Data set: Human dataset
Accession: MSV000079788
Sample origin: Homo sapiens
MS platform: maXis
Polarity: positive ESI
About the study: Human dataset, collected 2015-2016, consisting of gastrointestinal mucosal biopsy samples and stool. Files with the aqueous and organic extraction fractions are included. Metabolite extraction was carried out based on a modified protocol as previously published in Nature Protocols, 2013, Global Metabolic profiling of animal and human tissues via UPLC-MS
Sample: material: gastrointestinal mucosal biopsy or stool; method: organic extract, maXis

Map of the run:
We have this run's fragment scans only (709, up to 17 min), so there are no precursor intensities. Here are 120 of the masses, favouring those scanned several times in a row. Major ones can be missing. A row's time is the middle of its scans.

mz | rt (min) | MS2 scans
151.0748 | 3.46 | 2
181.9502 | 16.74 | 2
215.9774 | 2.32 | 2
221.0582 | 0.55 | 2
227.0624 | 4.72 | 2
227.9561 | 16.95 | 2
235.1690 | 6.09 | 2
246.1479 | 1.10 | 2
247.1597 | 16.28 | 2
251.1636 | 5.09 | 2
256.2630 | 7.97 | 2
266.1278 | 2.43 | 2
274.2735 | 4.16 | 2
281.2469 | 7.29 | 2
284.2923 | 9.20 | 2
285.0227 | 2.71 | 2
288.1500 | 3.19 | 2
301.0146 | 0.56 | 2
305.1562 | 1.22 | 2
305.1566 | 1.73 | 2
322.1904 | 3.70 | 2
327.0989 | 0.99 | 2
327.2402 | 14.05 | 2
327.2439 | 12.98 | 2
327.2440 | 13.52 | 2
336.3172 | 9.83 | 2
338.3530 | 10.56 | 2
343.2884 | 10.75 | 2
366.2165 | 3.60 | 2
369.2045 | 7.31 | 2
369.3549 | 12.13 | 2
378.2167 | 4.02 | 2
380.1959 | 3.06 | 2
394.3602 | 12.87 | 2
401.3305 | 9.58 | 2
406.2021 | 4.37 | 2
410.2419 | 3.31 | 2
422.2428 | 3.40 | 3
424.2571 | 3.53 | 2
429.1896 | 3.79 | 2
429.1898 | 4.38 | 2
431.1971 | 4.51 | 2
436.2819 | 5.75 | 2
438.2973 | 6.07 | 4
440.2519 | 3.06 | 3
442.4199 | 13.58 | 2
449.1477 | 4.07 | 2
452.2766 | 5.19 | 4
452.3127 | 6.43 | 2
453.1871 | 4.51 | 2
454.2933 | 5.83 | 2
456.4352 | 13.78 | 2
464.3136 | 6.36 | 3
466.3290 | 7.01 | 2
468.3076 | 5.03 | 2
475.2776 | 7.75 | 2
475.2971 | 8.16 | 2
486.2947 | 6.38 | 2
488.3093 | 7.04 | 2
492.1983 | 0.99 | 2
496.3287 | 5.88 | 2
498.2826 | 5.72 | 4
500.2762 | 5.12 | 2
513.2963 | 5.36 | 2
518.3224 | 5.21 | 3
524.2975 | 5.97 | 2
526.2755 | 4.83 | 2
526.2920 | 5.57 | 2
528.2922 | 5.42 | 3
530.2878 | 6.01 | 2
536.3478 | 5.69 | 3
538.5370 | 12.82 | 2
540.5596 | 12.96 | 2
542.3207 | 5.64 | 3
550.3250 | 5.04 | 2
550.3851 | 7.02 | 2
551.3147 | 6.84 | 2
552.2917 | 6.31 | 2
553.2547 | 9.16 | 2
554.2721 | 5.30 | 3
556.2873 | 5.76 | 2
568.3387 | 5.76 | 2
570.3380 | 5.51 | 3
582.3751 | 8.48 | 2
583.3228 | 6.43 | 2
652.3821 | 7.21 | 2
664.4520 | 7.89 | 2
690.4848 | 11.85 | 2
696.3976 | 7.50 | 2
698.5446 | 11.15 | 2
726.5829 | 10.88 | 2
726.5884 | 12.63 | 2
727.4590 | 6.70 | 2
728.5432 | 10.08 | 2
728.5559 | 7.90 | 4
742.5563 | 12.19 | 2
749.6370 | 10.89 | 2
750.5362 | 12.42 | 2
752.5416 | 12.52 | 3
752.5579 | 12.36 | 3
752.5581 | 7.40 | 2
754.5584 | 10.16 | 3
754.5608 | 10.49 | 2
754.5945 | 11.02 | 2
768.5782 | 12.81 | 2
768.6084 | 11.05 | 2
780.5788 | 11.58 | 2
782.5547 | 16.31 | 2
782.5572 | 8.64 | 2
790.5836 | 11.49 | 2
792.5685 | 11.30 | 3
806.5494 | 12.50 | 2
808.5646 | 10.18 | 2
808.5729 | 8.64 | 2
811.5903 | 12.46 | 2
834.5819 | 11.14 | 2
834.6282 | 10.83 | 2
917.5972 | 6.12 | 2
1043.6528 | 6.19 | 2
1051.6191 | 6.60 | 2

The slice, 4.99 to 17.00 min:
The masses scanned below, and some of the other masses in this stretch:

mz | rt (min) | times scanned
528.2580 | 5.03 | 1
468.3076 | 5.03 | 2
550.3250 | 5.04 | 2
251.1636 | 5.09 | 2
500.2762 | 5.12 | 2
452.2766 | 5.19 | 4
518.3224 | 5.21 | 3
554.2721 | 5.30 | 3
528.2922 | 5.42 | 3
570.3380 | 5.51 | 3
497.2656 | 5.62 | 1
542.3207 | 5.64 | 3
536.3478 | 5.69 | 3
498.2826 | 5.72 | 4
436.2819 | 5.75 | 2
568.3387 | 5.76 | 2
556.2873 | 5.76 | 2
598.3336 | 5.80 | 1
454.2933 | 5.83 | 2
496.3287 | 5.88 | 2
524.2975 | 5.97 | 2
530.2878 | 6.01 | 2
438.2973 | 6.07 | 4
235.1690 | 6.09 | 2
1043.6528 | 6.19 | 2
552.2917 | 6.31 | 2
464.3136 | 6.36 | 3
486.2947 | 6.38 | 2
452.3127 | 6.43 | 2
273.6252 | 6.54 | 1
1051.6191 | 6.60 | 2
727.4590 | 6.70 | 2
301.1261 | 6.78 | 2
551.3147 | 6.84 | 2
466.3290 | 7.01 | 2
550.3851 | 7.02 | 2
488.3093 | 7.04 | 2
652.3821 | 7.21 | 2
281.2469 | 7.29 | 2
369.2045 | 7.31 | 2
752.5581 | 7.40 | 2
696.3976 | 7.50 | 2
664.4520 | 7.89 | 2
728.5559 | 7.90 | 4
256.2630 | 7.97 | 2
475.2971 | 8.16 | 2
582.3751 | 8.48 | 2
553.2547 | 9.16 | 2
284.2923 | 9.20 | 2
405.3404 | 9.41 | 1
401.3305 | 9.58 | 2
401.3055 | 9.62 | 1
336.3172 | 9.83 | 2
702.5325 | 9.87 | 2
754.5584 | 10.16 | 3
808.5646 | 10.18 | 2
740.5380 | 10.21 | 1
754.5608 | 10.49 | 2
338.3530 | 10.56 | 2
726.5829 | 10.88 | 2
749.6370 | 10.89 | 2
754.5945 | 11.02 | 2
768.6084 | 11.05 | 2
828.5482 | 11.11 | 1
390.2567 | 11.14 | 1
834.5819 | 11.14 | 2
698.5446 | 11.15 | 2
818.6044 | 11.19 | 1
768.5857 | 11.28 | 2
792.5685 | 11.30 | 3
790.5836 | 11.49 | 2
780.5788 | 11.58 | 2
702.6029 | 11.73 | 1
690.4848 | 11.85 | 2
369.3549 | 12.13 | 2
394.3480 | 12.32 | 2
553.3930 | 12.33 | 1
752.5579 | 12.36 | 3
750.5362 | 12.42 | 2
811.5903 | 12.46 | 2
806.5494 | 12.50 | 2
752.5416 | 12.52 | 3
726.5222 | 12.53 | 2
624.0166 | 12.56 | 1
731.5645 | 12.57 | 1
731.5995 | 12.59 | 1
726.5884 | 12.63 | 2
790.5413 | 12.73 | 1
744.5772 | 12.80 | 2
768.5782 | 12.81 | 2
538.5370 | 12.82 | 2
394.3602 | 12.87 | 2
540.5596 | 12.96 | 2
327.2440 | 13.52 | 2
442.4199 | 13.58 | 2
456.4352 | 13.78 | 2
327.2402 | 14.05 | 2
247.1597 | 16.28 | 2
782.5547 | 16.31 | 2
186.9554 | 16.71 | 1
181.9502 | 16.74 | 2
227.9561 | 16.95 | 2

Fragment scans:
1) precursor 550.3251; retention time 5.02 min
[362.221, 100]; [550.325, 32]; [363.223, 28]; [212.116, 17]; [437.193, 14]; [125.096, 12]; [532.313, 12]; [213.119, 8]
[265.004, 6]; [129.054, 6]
Mass differences fit H2O to 532.313. Small ions: 125.096 C8H13O+.

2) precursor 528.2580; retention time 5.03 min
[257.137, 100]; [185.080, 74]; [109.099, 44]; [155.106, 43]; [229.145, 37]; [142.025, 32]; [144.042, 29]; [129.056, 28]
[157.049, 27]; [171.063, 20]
Small ions: 155.106 C9H15O2+.

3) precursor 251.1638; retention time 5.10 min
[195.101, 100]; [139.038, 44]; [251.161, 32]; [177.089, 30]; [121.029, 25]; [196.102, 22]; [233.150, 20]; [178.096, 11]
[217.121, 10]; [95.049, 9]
[M+H]+ of C15H22O3; best candidate, uncertain: 3,5-Di-Tert-Butyl-4-Hydroxybenzoic Acid, CC(C)(C)c1cc(C(=O)O)cc(C(C)(C)C)c1O. Confidence 0.68. Likely class: Benzene and substituted derivatives.
Possible structures for C15H22O3 [M+H]+ (probability):
3,5-Di-Tert-Butyl-4-Hydroxybenzoic Acid, CC(C)(C)c1cc(C(=O)O)cc(C(C)(C)C)c1O (68%)
not listed (32%)
Peaks:
251.161: C15H23O3+ (precursor)
217.121: C14H17O2+
195.101: C11H15O3+ (C4H8 lost)
177.089: C11H13O2+ (C4H10O lost)
139.038: C7H7O3+ (C8H16 lost)
121.029: C7H5O2+ (C8H18O lost)
95.049: C6H7O+ (C9H16O2 lost)

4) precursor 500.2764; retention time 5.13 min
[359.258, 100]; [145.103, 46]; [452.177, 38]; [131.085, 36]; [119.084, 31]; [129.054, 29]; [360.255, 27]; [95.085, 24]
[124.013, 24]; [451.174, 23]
Best ion formula, uncertain: C25H43NO7P+.

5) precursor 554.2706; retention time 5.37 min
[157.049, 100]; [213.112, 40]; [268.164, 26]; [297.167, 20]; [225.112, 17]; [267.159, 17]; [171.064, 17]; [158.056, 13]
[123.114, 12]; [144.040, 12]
Unknown.

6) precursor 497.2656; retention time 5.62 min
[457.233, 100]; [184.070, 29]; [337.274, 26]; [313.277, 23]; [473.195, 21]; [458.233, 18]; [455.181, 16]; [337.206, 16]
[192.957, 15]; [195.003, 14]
No annotation.

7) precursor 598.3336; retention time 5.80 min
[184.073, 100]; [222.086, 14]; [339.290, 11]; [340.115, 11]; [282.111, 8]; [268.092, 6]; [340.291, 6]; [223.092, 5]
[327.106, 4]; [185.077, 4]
Best ion formula, uncertain: C27H53NO11P+. This ion alone may not settle the call. Confidence 0.65.
Peaks:
340.115: C12H23NO8P+
327.106: C15H19O8+
268.092: C9H19NO6P+
222.086: C12H14O4+•

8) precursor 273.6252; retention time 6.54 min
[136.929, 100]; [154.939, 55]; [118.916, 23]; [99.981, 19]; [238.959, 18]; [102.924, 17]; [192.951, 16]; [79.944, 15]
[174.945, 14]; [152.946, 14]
Unassigned.

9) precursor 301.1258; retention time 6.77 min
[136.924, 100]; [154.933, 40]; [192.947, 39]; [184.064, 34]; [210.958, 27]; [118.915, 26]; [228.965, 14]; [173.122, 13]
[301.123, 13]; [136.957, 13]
No confident match or formula.

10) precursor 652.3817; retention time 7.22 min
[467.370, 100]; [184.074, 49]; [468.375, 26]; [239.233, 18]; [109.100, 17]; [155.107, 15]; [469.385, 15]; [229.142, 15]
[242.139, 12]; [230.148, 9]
Probably PS 25:1;O, C31H58NO11P, as [M+H]+. Confidence 0.85.
Peaks:
469.385: C28H53O5+ (C3H6NO6P lost)
467.370: C28H51O5+ (C3H8NO6P lost)
242.139: C12H20NO4+
229.142: C12H21O4+
155.107: C9H15O2+
109.100: C8H13+

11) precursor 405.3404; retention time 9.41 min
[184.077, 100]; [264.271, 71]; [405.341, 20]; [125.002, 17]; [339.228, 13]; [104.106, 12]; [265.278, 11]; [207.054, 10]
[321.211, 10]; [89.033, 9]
Small ions: 104.106 C5H14NO+.

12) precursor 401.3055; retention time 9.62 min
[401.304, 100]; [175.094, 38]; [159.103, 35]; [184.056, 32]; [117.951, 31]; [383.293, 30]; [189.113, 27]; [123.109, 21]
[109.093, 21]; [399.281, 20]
Best ion formula, uncertain: C26H41O3+. Much of the strong signal is not assigned to this ion.

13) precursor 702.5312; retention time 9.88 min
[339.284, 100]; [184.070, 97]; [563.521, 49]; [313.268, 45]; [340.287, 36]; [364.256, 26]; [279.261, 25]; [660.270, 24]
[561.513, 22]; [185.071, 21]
Mass differences fit C2H8NO4P to 561.513.

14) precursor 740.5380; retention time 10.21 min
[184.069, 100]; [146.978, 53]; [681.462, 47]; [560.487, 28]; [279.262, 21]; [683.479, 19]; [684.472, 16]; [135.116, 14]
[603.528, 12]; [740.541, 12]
Mass differences fit C4H8 to 684.472, C3H9N to 681.462. Small ions: 135.116 C10H15+.

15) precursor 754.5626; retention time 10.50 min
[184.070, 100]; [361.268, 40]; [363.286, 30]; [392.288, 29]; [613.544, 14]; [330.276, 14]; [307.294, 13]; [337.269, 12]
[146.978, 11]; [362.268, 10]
Mass differences fit C2H8NO4P to 613.544.

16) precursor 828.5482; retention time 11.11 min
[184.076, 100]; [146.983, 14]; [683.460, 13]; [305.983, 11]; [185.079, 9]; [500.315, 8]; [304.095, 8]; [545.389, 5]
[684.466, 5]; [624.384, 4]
Best ion formula, uncertain: C48H79NO8P+. Confidence 0.76.
Peaks:
500.315: C26H47NO6P+
146.983: C4H4O4P+

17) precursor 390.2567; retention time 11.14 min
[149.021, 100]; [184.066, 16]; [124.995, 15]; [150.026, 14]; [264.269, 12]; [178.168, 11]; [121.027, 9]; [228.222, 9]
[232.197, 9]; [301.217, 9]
No confident match or formula.

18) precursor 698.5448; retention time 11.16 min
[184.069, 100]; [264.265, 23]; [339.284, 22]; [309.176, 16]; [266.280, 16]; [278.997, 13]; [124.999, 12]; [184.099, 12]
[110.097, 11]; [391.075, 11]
Small ions: 110.097 C7H12N+.

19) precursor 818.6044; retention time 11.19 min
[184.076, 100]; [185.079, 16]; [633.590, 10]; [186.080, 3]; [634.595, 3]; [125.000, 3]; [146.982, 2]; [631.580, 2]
C48H85NO7P+; most likely C48H84NO7P as [M+H]+. No structure assigned. Confidence 0.85. Likely class: Glycerophospholipids.

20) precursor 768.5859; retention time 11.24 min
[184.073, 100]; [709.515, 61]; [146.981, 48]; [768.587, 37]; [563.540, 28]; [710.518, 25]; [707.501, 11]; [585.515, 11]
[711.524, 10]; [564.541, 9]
Mass differences fit C3H9N to 709.515. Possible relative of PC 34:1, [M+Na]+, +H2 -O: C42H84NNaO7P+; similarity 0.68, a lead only.

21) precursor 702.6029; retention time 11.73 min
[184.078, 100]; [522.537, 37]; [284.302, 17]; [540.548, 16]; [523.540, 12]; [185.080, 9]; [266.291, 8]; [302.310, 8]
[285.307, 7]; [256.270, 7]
Mass differences fit C6H10O5 to 540.548, C6H12O6 to 522.537.

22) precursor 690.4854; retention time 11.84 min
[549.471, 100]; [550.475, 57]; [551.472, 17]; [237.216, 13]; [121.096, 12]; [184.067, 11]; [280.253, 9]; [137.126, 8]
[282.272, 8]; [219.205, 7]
Small ions: 121.096 C4H13N2O2+.

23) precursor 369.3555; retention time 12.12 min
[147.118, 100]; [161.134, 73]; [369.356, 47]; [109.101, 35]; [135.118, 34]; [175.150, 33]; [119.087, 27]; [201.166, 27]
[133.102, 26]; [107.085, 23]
Small ions: 109.101 C8H13+, 107.085 C8H11+.

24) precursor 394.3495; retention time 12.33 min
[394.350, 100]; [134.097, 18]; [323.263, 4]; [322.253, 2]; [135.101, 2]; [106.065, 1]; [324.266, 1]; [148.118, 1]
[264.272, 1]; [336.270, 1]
Small ions: 134.097 C9H12N+, 106.065 C7H8N+. Formula candidates: C25H48NS+ 0.17.

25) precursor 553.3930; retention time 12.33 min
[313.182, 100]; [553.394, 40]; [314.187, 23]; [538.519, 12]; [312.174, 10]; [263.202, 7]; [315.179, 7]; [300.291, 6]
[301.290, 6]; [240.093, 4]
Best ion formula, uncertain: C30H58NaO5S+. Confidence 0.67.
Possible structures for C30H58O5S [M+Na]+ (probability):
Didodecyl 3,3'-sulphinylbispropionate, CCCCCCCCCCCCOC(=O)CC[S+]([O-])CCC(=O)OCCCCCCCCCCCC (25%)
not listed (75%)
Peaks:
313.182: C17H29O3S+
301.290: C19H41S+
263.202: C14H31O2S+

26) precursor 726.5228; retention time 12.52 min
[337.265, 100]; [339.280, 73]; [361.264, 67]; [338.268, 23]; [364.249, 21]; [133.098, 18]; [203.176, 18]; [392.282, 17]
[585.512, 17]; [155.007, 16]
Unassigned.

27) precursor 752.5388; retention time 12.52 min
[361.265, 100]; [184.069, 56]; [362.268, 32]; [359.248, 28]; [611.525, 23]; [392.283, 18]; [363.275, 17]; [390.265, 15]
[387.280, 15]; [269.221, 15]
No annotation.

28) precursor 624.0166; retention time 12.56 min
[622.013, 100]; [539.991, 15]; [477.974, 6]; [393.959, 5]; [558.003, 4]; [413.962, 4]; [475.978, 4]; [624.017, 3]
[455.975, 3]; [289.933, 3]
Reads as inorganic or metal-containing ion. Confidence 0.80.

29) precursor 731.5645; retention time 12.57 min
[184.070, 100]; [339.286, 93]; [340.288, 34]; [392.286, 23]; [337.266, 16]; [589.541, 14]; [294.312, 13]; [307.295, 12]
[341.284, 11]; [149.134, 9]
No confident match or formula.

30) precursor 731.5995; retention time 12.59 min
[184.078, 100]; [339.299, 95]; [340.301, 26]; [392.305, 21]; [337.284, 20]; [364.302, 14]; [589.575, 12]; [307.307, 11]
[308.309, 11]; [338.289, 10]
Best ion formula, uncertain: C41H84N2O6P+. This scan alone may not settle the call.

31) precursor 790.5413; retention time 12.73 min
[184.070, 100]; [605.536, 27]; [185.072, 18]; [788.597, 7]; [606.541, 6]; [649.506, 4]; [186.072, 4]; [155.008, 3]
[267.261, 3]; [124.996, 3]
Best ion formula, uncertain: C45H77NO8P+. This scan alone may not settle the call.

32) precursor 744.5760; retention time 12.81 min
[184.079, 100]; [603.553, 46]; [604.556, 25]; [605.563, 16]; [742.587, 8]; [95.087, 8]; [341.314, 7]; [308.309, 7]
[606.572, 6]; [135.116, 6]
Mass differences fit C2H8NO4P to 603.553. Small ions: 135.116 C10H15+.

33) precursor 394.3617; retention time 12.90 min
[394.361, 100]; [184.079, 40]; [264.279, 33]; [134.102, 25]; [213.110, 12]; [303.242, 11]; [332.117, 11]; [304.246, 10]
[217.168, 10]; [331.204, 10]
Unassigned.

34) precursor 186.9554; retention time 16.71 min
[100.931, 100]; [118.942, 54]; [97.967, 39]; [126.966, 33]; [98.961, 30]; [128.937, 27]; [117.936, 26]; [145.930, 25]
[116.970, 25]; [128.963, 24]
Reads as inorganic or metal-containing ion. This scan alone may not settle the call. Confidence 0.78.

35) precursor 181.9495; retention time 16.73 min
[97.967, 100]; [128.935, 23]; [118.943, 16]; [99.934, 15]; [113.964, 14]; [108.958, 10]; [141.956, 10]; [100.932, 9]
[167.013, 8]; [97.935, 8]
Reads as inorganic or metal-containing ion. This scan alone may not settle the call. Confidence 0.76.

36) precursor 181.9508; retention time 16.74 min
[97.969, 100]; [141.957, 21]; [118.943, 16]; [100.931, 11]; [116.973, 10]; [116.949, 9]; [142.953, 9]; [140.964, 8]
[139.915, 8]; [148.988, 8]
Reads as inorganic or metal-containing ion. This scan alone may not settle the call. Confidence 0.78.

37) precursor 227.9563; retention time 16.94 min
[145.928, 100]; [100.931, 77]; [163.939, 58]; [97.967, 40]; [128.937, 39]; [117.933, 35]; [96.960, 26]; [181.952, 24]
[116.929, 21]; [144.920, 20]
Mass differences fit CH2O2 + H2O to 163.939.

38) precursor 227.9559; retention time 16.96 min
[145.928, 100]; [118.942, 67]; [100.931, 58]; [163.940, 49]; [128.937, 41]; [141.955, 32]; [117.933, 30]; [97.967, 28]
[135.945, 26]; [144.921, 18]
Mass differences fit CH2O2 + H2O to 163.940, C3H2O3 to 141.955.

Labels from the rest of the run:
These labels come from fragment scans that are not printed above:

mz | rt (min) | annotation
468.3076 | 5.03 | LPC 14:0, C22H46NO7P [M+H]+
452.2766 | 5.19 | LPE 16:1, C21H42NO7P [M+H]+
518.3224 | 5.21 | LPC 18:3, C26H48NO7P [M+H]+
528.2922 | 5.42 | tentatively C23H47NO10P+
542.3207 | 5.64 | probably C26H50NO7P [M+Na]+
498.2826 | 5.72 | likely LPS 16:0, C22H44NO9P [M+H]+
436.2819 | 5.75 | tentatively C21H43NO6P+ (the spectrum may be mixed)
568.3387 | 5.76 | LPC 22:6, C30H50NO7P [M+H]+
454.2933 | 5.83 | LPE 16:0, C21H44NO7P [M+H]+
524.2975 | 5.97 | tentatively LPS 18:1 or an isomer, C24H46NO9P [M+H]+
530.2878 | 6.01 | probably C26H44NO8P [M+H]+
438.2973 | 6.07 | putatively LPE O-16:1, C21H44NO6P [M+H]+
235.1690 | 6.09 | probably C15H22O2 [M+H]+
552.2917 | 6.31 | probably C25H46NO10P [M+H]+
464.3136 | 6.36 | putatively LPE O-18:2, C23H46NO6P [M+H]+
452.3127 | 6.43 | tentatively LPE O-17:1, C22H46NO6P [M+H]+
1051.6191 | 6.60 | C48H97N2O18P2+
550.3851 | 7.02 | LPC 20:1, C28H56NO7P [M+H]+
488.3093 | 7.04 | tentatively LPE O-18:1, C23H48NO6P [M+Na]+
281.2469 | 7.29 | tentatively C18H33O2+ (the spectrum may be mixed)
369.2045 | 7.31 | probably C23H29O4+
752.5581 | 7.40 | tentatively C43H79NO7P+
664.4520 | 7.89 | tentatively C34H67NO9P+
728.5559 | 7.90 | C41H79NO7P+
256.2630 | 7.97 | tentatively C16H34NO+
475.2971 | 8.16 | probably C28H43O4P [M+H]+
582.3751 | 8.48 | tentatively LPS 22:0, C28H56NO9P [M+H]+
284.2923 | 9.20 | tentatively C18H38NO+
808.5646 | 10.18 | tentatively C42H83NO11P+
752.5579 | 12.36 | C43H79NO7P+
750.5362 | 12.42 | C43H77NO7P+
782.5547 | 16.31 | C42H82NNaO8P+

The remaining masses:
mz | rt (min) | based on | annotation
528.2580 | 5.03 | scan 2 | not assigned
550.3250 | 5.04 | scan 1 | not assigned
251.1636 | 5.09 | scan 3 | tentatively 3,5-Di-Tert-Butyl-4-Hydroxybenzoic Acid, C15H22O3 [M+H]+, usually a lab contaminant
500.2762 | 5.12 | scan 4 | tentatively C25H43NO7P+
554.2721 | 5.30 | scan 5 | not assigned
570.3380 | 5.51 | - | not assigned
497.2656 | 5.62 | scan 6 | not assigned
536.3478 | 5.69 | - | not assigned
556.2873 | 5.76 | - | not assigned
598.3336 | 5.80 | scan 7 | tentatively C27H53NO11P+
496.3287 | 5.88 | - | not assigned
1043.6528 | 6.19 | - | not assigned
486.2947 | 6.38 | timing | probably [M+Na]+ of the molecule that gives 464.3136 (putatively LPE O-18:2)
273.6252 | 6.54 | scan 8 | not assigned
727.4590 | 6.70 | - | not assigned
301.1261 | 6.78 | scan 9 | not assigned
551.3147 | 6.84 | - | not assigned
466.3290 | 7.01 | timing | probably [M+H]+ of the molecule that gives 488.3093 (tentatively LPE O-18:1)
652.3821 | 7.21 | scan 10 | likely PS 25:1;O, C31H58NO11P [M+H]+
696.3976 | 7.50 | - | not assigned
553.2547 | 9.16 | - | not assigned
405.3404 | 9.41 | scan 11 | not assigned
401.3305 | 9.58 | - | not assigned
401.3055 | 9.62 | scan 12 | tentatively C26H41O3+ (the spectrum may be mixed)
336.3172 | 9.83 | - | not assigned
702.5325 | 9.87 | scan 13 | not assigned
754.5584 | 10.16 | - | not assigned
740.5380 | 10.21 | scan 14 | not assigned
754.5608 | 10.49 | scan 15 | not assigned
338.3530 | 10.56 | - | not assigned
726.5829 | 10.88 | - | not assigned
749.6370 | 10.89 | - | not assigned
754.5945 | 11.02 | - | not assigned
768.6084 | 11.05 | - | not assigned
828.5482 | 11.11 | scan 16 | tentatively C48H79NO8P+
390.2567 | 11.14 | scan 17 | not assigned
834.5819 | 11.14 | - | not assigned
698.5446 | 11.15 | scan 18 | not assigned
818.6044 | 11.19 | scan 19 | probably C48H84NO7P [M+H]+
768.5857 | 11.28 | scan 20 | not assigned
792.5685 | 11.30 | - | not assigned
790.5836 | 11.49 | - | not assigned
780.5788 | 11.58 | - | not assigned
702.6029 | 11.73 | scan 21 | not assigned
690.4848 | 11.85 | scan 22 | not assigned
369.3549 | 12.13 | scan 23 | not assigned
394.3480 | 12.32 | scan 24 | not assigned
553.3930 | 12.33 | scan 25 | tentatively C30H58NaO5S+
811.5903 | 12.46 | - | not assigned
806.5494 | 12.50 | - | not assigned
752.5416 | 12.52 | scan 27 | not assigned
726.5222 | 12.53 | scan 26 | not assigned
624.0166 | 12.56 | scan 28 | probably an inorganic or metal-containing ion
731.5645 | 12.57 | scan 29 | not assigned
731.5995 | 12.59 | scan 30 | tentatively C41H84N2O6P+
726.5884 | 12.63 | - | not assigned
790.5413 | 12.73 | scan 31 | tentatively C45H77NO8P+
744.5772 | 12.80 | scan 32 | not assigned
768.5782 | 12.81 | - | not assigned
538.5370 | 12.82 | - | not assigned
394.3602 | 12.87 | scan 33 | not assigned
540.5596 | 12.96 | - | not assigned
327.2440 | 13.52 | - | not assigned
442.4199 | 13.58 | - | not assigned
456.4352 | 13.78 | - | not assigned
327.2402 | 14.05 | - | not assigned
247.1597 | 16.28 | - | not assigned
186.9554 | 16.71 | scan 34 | probably an inorganic or metal-containing ion
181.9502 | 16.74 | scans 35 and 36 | probably an inorganic or metal-containing ion
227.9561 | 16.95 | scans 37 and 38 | not assigned

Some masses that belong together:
- At 6.36 min, 2 masses probably come from one molecule, putatively LPE O-18:2 (C23H46NO6P): 464.3136 [M+H]+ and 486.2947 [M+Na]+.
- At 7.04 min, 2 masses probably come from one molecule, tentatively LPE O-18:1 (C23H48NO6P): 488.3093 [M+Na]+ and 466.3290 [M+H]+.